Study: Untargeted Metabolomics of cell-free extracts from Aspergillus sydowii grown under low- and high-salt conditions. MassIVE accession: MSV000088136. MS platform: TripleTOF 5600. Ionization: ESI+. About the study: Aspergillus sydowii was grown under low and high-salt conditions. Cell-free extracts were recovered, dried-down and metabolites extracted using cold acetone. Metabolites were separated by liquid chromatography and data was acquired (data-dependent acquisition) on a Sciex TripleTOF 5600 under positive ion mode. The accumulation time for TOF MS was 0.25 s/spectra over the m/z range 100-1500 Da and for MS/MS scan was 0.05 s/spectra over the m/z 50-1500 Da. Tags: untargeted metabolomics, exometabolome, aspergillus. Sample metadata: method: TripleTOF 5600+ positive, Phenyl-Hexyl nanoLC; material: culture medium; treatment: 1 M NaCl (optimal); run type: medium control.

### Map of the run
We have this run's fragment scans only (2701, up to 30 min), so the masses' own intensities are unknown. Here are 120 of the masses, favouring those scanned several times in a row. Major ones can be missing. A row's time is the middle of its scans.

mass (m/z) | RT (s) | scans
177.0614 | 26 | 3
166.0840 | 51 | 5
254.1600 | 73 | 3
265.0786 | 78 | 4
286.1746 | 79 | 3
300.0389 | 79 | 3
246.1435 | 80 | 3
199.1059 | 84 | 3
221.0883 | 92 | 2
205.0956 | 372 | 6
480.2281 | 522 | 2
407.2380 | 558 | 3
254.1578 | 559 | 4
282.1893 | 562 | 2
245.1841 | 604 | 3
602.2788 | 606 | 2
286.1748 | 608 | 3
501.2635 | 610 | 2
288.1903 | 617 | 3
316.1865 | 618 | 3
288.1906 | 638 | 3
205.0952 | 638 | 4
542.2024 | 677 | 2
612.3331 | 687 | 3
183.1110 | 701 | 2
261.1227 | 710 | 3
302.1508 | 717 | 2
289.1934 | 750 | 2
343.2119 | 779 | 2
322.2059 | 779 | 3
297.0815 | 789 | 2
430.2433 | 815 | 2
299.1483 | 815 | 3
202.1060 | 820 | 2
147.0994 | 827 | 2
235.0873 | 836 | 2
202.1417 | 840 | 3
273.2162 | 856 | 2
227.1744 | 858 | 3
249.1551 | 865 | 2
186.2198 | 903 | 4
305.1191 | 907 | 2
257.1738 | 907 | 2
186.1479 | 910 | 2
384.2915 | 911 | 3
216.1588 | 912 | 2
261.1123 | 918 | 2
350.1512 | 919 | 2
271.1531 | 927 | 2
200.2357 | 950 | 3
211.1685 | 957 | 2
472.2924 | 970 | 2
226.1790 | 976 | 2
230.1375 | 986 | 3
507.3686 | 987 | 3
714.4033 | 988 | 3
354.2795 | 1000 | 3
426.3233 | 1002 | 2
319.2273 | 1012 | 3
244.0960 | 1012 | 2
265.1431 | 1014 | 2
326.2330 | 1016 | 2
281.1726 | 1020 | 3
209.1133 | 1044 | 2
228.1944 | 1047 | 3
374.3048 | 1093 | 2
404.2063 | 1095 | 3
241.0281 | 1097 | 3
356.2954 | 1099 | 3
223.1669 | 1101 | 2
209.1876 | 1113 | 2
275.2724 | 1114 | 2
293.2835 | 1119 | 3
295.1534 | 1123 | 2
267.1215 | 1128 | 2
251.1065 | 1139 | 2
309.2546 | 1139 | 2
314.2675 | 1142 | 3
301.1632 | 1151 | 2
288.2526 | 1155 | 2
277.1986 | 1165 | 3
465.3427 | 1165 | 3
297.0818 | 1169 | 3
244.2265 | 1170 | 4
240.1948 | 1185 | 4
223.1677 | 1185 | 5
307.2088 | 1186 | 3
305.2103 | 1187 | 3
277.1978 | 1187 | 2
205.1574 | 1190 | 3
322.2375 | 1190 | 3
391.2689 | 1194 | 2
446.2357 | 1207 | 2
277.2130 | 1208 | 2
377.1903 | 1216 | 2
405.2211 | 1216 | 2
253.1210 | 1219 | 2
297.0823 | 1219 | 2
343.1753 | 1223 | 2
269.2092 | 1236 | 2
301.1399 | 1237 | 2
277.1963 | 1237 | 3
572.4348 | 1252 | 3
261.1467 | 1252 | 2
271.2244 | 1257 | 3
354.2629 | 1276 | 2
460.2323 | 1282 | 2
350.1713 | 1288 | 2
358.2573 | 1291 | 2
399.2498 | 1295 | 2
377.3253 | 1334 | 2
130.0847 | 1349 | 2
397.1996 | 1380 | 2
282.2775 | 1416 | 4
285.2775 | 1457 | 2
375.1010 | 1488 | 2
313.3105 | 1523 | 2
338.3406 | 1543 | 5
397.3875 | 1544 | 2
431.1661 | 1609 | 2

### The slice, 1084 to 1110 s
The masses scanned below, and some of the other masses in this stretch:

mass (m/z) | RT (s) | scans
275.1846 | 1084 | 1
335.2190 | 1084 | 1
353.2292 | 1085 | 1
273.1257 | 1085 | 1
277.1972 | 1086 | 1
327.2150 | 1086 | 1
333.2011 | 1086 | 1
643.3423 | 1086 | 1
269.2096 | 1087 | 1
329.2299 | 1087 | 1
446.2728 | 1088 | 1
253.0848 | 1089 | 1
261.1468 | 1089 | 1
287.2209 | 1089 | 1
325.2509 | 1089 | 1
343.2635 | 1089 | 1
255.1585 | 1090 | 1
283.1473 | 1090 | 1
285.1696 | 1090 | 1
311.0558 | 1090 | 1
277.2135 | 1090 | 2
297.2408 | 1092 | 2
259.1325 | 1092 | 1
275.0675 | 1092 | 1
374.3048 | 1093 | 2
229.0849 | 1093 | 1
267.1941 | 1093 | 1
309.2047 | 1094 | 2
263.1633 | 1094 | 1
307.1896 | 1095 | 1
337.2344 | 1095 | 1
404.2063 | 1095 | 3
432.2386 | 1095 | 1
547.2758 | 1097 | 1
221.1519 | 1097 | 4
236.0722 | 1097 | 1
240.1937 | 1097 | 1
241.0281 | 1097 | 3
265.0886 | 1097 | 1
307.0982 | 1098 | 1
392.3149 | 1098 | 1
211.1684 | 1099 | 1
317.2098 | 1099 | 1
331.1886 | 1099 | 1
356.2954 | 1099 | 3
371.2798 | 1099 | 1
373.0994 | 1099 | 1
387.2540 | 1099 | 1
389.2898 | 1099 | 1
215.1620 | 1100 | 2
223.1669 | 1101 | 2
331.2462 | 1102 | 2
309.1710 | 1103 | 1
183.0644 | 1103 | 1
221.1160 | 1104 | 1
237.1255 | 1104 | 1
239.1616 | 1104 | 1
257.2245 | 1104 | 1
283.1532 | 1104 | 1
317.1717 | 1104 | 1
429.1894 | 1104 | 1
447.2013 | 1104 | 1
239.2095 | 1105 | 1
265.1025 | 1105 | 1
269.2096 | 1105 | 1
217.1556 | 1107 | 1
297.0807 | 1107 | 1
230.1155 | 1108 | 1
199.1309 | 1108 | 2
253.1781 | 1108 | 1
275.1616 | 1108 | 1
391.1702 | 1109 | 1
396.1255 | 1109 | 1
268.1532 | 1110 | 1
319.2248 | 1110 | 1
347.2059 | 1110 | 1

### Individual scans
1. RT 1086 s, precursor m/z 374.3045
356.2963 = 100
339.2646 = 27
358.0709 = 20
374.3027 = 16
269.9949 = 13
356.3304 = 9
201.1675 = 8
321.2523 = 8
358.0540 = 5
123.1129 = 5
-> Tentative composition C24H40NO2+. (p = 0.64).
Peak assignments: 356.2963 C24H38NO+ (loss of H2O)

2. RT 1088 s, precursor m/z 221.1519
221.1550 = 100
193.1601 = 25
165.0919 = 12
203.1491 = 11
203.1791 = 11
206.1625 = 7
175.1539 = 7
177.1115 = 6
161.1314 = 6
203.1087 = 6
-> Tentative composition C14H21O2+. A better scan would help confirm this.

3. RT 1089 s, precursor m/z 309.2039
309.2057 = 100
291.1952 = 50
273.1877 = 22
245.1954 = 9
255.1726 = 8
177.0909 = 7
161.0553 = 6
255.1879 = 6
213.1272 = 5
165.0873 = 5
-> Tentative composition C18H29O4+. (p = 0.57).
Peak assignments: 309.2057 C18H29O4+ (precursor); 291.1952 C18H27O3+ (loss of H2O); 273.1877 C18H25O2+ (loss of 2 H2O); 255.1726 C18H23O+ (loss of 3 H2O); 213.1272 C15H17O+; 177.0909 C11H13O2+

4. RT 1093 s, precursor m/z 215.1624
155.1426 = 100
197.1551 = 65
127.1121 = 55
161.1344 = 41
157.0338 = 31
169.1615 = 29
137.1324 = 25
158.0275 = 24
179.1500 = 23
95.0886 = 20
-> Tentative composition C12H23O3+. (p = 0.83).
Peak assignments: 197.1551 C12H21O2+ (loss of H2O); 169.1615 C11H21O+ (loss of CH2O2); 161.1344 C12H17+ (loss of 3 H2O); 155.1426 C10H19O+ (loss of C2H4O2); 137.1324 C10H17+ (loss of C2H6O3); 127.1121 C8H15O+ (loss of C4H8O2)

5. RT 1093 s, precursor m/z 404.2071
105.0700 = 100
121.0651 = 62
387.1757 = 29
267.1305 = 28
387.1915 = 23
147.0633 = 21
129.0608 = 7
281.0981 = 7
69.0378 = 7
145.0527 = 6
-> Tentative composition C22H30NO6+. Another ion of the same compound would help confirm this. (p = 0.78).
Peak assignments: 121.0651 C8H9O+; 105.0700 C8H9+

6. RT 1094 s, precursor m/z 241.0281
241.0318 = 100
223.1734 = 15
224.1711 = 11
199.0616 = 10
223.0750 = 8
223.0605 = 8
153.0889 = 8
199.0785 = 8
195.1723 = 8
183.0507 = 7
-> Composition C12H10NaO2S+; not identified further. Another ion of the same compound would help confirm this.

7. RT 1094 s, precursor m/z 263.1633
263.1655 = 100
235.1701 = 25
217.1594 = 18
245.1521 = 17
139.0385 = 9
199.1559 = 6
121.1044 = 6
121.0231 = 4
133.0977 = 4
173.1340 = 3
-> Composition C16H23O3+; not identified further. (p = 0.98).
Peak assignments: 263.1655 C16H23O3+ (precursor); 245.1521 C16H21O2+ (loss of H2O); 235.1701 C15H23O2+ (loss of CO); 217.1594 C15H21O+ (loss of CH2O2); 173.1340 C13H17+ (loss of C3H6O3); 139.0385 C7H7O3+

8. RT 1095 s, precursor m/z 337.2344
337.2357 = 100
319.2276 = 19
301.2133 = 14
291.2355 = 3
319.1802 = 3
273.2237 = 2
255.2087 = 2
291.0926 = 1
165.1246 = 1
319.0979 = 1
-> Tentative composition C20H33O4+. (p = 0.80).
Peak assignments: 337.2357 C20H33O4+ (precursor); 319.2276 C20H31O3+ (loss of H2O); 291.2355 C19H31O2+ (loss of CH2O2); 273.2237 C19H29O+ (loss of CH2O2 + H2O)

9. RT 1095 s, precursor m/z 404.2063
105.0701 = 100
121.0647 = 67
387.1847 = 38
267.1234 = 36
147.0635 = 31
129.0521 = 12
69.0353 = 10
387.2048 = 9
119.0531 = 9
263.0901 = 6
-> Ion C22H30NO6+, likely [M+NH4]+ of C22H26O6; structure open. (p = 0.98).
Possible structures for C22H26O6 [M+NH4]+ (probability): Cc1ccc(C2OC3COC(c4ccc(C)cc4)OC3C(C(O)CO)O2)cc1 (47%); Cc1cccc(C2OC3COC(c4cccc(C)c4)OC3C(C(O)CO)O2)c1 (6%); Cc1ccccc1C1OC2COC(c3ccccc3C)OC2C(C(O)CO)O1 (5%); Cc1ccc(C2OCC(C3OC(c4ccc(C)cc4)OC3C(O)CO)O2)cc1 (4%); not listed (38%)
Peak assignments: 387.1847 C22H27O6+ (loss of NH3); 267.1234 C14H19O5+; 263.0901 C14H15O5+; 121.0647 C8H9O+; 105.0701 C8H9+; 69.0353 C4H5O+

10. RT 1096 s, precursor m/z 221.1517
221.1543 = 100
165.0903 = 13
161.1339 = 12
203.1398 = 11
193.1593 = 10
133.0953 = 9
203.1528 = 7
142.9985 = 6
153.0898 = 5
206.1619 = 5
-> Tentative composition C14H21O2+.

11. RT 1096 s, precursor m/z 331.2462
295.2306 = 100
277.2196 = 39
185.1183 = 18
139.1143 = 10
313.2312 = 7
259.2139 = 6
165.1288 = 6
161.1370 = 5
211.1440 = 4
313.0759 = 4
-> Tentative composition C18H35O5+. A better scan would help confirm this. (p = 0.74).
Peak assignments: 295.2306 C18H31O3+ (loss of 2 H2O); 277.2196 C18H29O2+ (loss of 3 H2O); 185.1183 C10H17O3+; 165.1288 C11H17O+; 139.1143 C9H15O+

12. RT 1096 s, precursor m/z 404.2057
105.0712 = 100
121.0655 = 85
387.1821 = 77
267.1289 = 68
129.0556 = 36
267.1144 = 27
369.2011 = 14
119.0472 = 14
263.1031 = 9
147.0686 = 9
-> Composition C22H30NO6+; not identified further. (p = 1.00).
Peak assignments: 387.1821 C22H27O6+ (loss of NH3); 129.0556 C6H9O3+; 121.0655 C8H9O+; 105.0712 C8H9+

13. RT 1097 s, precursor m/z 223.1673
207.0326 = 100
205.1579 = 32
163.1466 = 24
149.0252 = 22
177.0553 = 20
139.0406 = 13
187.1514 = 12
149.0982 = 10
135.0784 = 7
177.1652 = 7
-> Ion C14H23O2+, likely [M+H]+ of C14H22O2; structure open.

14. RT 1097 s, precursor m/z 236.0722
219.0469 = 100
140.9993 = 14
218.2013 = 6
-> Tentatively Diphenylsulfone, O=S(=O)(c1ccccc1)c1ccccc1 (C12H10O2S, [M+NH4]+). A better scan would help confirm this. (p = 0.68).
Possible structures for C12H10O2S [M+NH4]+ (probability): Diphenylsulfone, O=S(=O)(c1ccccc1)c1ccccc1 (68%); not listed (32%)
Peak assignments: 219.0469 C12H11O2S+ (loss of NH3)

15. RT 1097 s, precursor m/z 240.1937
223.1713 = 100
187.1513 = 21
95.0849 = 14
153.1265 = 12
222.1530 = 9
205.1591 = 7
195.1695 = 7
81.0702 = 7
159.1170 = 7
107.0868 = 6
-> Comes out with scan 13, and the two masses fit one molecule, C14H22O2, as [M+H]+ there and [M+NH4]+ here. That would make the ion C14H26NO2+.
Peak assignments: 223.1713 C14H23O2+ (loss of NH3); 205.1591 C14H21O+ (loss of H2O + NH3); 159.1170 C12H15+; 153.1265 C10H17O+ (loss of C4H9NO); 107.0868 C8H11+; 95.0849 C7H11+; 81.0702 C6H9+

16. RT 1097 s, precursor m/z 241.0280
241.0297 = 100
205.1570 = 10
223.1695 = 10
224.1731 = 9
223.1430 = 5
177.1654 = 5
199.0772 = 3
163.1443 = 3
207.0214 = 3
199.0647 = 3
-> Appears at about the same time as scan 14, and the two masses fit one molecule, C12H10O2S, as [M+NH4]+ there and [M+Na]+ here. So this ion is probably C12H10NaO2S+.

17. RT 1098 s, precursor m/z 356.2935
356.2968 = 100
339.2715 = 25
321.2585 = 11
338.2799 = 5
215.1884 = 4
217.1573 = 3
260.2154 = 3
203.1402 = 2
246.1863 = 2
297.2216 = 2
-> Tentative composition C24H38NO+. (p = 0.71).
Possible structures for C24H41NO3 [M+H-2H2O]+ (probability): CC(CCC(N)=O)C1CCC2C3CCC4CC(O)CCC4(C)C3CC(O)C12C (20%); not listed (80%)
Peak assignments: 356.2968 C24H38NO+ (precursor); 339.2715 C24H35O+ (loss of NH3); 321.2585 C24H33+ (loss of H2O + NH3); 297.2216 C21H29O+ (loss of C3H9N); 246.1863 C16H24NO+; 217.1573 C15H21O+

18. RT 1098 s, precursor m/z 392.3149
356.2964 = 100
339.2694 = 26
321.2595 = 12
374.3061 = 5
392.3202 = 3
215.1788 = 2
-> Ion C24H42NO3+, likely [M+H]+ of C24H41NO3; structure open. (p = 0.96).
Possible structures for C24H41NO3 [M+H]+ (probability): CC(CCC(N)=O)C1CCC2C3CCC4CC(O)CCC4(C)C3CC(O)C12C (48%); CC(CCC(N)=O)C1CCC2C3C(O)CC4CC(O)CCC4(C)C3CCC12C (8%); not listed (44%)
Peak assignments: 392.3202 C24H42NO3+ (precursor); 374.3061 C24H40NO2+ (loss of H2O); 356.2964 C24H38NO+ (loss of 2 H2O); 339.2694 C24H35O+ (loss of 2 H2O + NH3); 321.2595 C24H33+

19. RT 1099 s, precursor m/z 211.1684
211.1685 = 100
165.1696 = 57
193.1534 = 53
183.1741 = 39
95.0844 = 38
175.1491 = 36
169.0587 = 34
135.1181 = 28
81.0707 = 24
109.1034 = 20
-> Tentative composition C13H23O2+. (p = 0.82).
Peak assignments: 211.1685 C13H23O2+ (precursor); 183.1741 C12H23O+ (loss of CO); 175.1491 C13H19+ (loss of 2 H2O); 135.1181 C10H15+ (loss of C3H8O2); 109.1034 C8H13+; 95.0844 C7H11+; 81.0707 C6H9+

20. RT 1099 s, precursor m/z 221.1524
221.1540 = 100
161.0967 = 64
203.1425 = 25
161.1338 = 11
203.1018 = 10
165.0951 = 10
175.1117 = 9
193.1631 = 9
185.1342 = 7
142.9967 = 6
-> Composition C14H21O2+; not identified further. (p = 1.00).
Peak assignments: 221.1540 C14H21O2+ (precursor); 203.1425 C14H19O+ (loss of H2O); 185.1342 C14H17+ (loss of 2 H2O); 175.1117 C12H15O+ (loss of C2H6O); 161.1338 C12H17+ (loss of C2H4O2); 161.0967 C11H13O+ (loss of C3H8O)

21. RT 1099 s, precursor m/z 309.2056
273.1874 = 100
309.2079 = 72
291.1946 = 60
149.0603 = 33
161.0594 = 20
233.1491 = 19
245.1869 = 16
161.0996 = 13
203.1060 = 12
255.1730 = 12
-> Ion C18H29O4+, likely [M+H]+ of C18H28O4; structure open. (p = 0.79).
Possible structures for C18H28O4 [M+H]+ (probability): CCC(O)C=CC1C=CC(=O)C1CCCCCCCC(=O)O (14%); 9-A1-PhytoP, CCC1C=CC(=O)C1C=CC(O)CCCCCCCC(=O)O (7%); 16-B1-PhytoP (LMFA02030004), CCC(O)C=CC1=C(CCCCCCCC(=O)O)C(=O)CC1 (7%); not listed (72%)
Peak assignments: 309.2079 C18H29O4+ (precursor); 291.1946 C18H27O3+ (loss of H2O); 273.1874 C18H25O2+ (loss of 2 H2O); 255.1730 C18H23O+ (loss of 3 H2O); 161.0594 C10H9O2+; 149.0603 C9H9O2+

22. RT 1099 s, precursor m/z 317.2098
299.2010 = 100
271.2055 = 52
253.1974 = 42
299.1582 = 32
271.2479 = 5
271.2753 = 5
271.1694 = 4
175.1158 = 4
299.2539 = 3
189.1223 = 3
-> Ion C20H29O3+, likely [M+H]+ of C20H28O3; structure open. (p = 0.82).
Peak assignments: 299.2010 C20H27O2+ (loss of H2O); 271.2055 C19H27O+ (loss of CH2O2); 271.1694 C18H23O2+ (loss of C2H6O); 253.1974 C19H25+ (loss of CH2O2 + H2O)

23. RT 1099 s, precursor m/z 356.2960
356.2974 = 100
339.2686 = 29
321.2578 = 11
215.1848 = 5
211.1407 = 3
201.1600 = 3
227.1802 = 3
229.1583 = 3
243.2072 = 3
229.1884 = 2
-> Comes out with scan 18, and the two masses fit one molecule, C24H41NO3, as [M+H]+ there and [M+H-2H2O]+ here. The ion is then C24H38NO+.
Possible structures for C24H41NO3 [M+H-2H2O]+ (probability): CC(CCC(N)=O)C1CCC2C3CCC4CC(O)CCC4(C)C3CC(O)C12C (20%); not listed (80%)
Peak assignments: 356.2974 C24H38NO+ (precursor); 339.2686 C24H35O+ (loss of NH3); 321.2578 C24H33+ (loss of H2O + NH3); 229.1583 C16H21O+; 227.1802 C17H23+

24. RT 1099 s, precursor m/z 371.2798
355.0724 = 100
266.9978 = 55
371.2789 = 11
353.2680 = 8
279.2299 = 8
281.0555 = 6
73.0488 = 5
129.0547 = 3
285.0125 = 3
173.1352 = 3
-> Reads as siloxane background ion. (p = 0.95)

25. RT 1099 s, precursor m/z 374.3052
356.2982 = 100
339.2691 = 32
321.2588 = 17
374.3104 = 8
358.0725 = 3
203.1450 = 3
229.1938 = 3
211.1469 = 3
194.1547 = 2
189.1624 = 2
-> Tentative composition C24H40NO2+. (p = 0.64).
Peak assignments: 374.3104 C24H40NO2+ (precursor); 356.2982 C24H38NO+ (loss of H2O); 339.2691 C24H35O+ (loss of H2O + NH3); 321.2588 C24H33+ (loss of 2 H2O + NH3)

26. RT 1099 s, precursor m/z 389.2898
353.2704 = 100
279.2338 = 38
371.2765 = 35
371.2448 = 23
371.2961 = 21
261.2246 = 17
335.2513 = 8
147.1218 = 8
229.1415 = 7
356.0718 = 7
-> Tentative composition C21H41O6+. (p = 0.59).
Peak assignments: 353.2704 C21H37O4+ (loss of 2 H2O); 279.2338 C18H31O2+; 261.2246 C18H29O+

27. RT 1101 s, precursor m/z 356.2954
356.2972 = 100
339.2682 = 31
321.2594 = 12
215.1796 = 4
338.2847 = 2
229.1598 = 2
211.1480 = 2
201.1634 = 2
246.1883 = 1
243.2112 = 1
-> Comes out with scan 18, and together they fit one molecule, C24H41NO3, as [M+H]+ there and [M+H-2H2O]+ here. So this ion is probably C24H38NO+.
Possible structures for C24H41NO3 [M+H-2H2O]+ (probability): CC(CCC(N)=O)C1CCC2C3CCC4CC(O)CCC4(C)C3CC(O)C12C (21%); not listed (79%)
Peak assignments: 356.2972 C24H38NO+ (precursor); 339.2682 C24H35O+ (loss of NH3); 338.2847 C24H36N+ (loss of H2O); 321.2594 C24H33+ (loss of H2O + NH3); 246.1883 C16H24NO+; 243.2112 C18H27+; 229.1598 C16H21O+; 215.1796 C16H23+; 211.1480 C16H19+; 201.1634 C15H21+

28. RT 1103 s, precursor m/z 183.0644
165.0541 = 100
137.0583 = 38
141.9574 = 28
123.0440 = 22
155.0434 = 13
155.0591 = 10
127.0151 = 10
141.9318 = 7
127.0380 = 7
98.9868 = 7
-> Ion C9H11O4+, likely [M+H]+ of C9H10O4; structure open. (p = 0.92).
Peak assignments: 165.0541 C9H9O3+ (loss of H2O); 127.0380 C6H7O3+ (loss of C3H4O); 123.0440 C7H7O2+ (loss of C2H4O2)

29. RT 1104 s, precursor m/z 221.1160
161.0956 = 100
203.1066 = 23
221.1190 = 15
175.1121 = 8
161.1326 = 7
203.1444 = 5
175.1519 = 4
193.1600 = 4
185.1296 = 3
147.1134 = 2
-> Ion C13H17O3+, likely [M+H]+ of C13H16O3; structure open. (p = 0.73).
Peak assignments: 221.1190 C13H17O3+ (precursor); 203.1066 C13H15O2+ (loss of H2O); 175.1121 C12H15O+ (loss of CH2O2); 161.0956 C11H13O+ (loss of C2H4O2)

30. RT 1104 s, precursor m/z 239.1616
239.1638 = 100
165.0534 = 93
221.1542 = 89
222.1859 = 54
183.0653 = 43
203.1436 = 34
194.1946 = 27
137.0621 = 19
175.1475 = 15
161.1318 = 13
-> Tentative composition C14H23O3+. A better scan would help confirm this.

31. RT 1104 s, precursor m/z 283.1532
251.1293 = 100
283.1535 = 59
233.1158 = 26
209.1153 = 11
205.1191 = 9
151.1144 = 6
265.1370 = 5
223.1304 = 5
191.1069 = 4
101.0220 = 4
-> Ion C15H23O5+, likely [M+H]+ of C15H22O5; structure open. (p = 0.71).
Peak assignments: 283.1535 C15H23O5+ (precursor); 251.1293 C14H19O4+ (loss of CH4O); 233.1158 C14H17O3+; 191.1069 C12H15O2+ (loss of C3H8O3); 151.1144 C10H15O+; 101.0220 C4H5O3+

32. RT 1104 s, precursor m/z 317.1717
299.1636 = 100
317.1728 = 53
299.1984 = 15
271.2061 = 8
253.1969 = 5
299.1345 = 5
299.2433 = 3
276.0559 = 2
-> Tentative composition C17H26NaO4+. (p = 0.65).
Possible structures for C17H26O4 [M+Na]+ (probability): 2-decyl-4,6-dihydroxybenzoic acid, CCCCCCCCCCc1cc(O)cc(O)c1C(=O)O (12%); CCCCCCCCCc1cc(OC)cc(O)c1C(=O)O (in silico) (8%); 4-decyl-2,3-dihydroxybenzoic acid, CCCCCCCCCCc1ccc(C(=O)O)c(O)c1O (7%); 2-hydroxy-6-(10-hydroxydecyl)benzoic acid, O=C(O)c1c(O)cccc1CCCCCCCCCCO (4%); 3-decyl-2,6-dihydroxybenzoic acid, CCCCCCCCCCc1ccc(O)c(C(=O)O)c1O (3%); not listed (66%)
Peak assignments: 317.1728 C17H26NaO4+ (precursor); 299.1636 C17H24NaO3+ (loss of H2O)

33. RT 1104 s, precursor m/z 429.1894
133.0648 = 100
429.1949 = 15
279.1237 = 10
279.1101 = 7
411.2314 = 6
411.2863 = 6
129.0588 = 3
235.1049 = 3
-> Tentative composition C24H29O7+. (p = 0.83).
Peak assignments: 429.1949 C24H29O7+ (precursor); 279.1237 C15H19O5+; 133.0648 C9H9O+

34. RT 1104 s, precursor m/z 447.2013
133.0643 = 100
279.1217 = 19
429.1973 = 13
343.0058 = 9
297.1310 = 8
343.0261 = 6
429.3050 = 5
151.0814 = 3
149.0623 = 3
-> Composition C24H31O8+; not identified further. (p = 0.91). Likely class: Benzene and substituted derivatives.
Peak assignments: 429.1973 C24H29O7+ (loss of H2O); 297.1310 C22H17O+; 279.1217 C15H19O5+; 133.0643 C9H9O+

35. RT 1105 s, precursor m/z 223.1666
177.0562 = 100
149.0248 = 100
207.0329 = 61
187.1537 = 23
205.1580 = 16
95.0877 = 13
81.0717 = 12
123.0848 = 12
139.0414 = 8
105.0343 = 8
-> Tentative composition C14H23O2+. A better scan would help confirm this. Some main peaks are unassigned, so the spectrum may be mixed.

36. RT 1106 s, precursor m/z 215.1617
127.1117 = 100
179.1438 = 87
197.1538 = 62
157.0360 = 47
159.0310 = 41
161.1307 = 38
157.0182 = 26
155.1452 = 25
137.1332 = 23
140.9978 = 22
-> Tentative composition C12H23O3+. A better scan would help confirm this. (p = 0.67).
Peak assignments: 197.1538 C12H21O2+ (loss of H2O); 179.1438 C12H19O+ (loss of 2 H2O); 155.1452 C10H19O+ (loss of C2H4O2); 137.1332 C10H17+ (loss of C2H6O3); 127.1117 C8H15O+ (loss of C4H8O2)

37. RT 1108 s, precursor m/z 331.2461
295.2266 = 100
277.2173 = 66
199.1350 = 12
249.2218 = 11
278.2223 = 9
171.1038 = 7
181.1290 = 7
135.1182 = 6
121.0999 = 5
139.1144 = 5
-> Ion C18H35O5+, likely [M+H]+ of C18H34O5; structure open. (p = 0.94). Likely class: Fatty Acyls.
Peak assignments: 295.2266 C18H31O3+ (loss of 2 H2O); 277.2173 C18H29O2+ (loss of 3 H2O); 249.2218 C17H29O+; 199.1350 C11H19O3+; 171.1038 C9H15O3+; 139.1144 C9H15O+; 135.1182 C10H15+; 121.0999 C9H13+

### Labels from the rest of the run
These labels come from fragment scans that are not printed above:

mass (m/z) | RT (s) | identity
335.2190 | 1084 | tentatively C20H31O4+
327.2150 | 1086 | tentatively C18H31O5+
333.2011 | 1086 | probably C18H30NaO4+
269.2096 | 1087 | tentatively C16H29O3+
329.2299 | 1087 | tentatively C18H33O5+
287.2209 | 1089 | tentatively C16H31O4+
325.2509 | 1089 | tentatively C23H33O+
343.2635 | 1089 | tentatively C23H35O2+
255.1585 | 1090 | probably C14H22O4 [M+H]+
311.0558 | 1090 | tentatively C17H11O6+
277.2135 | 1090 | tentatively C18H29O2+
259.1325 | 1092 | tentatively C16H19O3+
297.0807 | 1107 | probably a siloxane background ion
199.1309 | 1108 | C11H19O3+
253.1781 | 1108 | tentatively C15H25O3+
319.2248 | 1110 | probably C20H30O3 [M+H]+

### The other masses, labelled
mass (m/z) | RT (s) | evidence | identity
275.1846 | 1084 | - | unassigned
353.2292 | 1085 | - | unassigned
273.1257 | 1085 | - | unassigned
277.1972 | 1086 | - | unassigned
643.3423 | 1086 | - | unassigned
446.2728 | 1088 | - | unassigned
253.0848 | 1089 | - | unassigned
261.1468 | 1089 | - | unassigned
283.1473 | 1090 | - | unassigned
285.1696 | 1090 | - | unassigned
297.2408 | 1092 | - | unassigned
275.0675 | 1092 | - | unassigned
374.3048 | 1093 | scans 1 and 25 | tentatively C24H40NO2+
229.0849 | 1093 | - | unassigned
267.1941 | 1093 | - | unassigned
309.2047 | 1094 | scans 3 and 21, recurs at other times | probably C18H28O4 [M+H]+ (perhaps background, or a peak's tail)
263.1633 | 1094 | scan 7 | C16H23O3+
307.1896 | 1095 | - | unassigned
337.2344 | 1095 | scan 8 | tentatively C20H33O4+
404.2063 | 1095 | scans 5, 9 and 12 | probably C22H26O6 [M+NH4]+
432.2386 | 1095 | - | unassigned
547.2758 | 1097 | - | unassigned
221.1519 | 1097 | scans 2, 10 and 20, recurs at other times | tentatively C14H21O2+ (perhaps background, or a peak's tail)
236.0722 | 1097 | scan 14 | tentatively Diphenylsulfone, C12H10O2S [M+NH4]+, usually a lab contaminant
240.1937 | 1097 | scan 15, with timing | probably [M+NH4]+ of the molecule that gives 223.1669 (C14H22O2)
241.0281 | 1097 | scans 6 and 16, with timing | probably [M+Na]+ of the molecule that gives 236.0722 (tentatively Diphenylsulfone), usually a lab contaminant
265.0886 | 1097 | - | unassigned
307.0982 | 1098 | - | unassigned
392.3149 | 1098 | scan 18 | probably C24H41NO3 [M+H]+
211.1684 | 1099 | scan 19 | tentatively C13H23O2+
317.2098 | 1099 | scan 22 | probably C20H28O3 [M+H]+
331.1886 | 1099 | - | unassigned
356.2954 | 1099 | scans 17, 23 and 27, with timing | probably [M+H-2H2O]+ of the molecule that gives 392.3149 (C24H41NO3)
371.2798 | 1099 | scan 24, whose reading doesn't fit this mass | unassigned
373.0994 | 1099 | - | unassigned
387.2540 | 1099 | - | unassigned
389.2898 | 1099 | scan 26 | tentatively C21H41O6+
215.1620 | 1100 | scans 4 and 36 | tentatively C12H23O3+
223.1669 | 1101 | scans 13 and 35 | probably C14H22O2 [M+H]+
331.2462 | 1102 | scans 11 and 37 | probably C18H34O5 [M+H]+
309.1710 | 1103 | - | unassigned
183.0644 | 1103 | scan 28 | probably C9H10O4 [M+H]+
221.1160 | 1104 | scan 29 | probably C13H16O3 [M+H]+
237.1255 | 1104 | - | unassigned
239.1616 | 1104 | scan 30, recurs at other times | tentatively C14H23O3+ (perhaps background, or a peak's tail)
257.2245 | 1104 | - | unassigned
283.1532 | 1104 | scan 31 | probably C15H22O5 [M+H]+
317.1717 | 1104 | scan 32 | tentatively C17H26NaO4+
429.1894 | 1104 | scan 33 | tentatively C24H29O7+
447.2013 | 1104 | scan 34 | C24H31O8+
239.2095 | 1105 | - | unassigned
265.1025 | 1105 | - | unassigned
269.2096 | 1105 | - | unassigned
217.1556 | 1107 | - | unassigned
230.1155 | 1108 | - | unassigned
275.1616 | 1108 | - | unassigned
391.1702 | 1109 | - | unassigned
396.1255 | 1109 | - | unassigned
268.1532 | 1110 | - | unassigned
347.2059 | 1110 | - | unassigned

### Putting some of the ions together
- At 1097 s, 2 masses probably come from one molecule, tentatively Diphenylsulfone (C12H10O2S), usually a lab contaminant: 236.0722 [M+NH4]+ and 241.0281 [M+Na]+.
- At 1098 s, 2 masses probably come from one molecule, C24H41NO3: 392.3149 [M+H]+ and 356.2954 [M+H-2H2O]+.
- At 1101 s, 2 masses probably come from one molecule, C14H22O2: 223.1669 [M+H]+ and 240.1937 [M+NH4]+.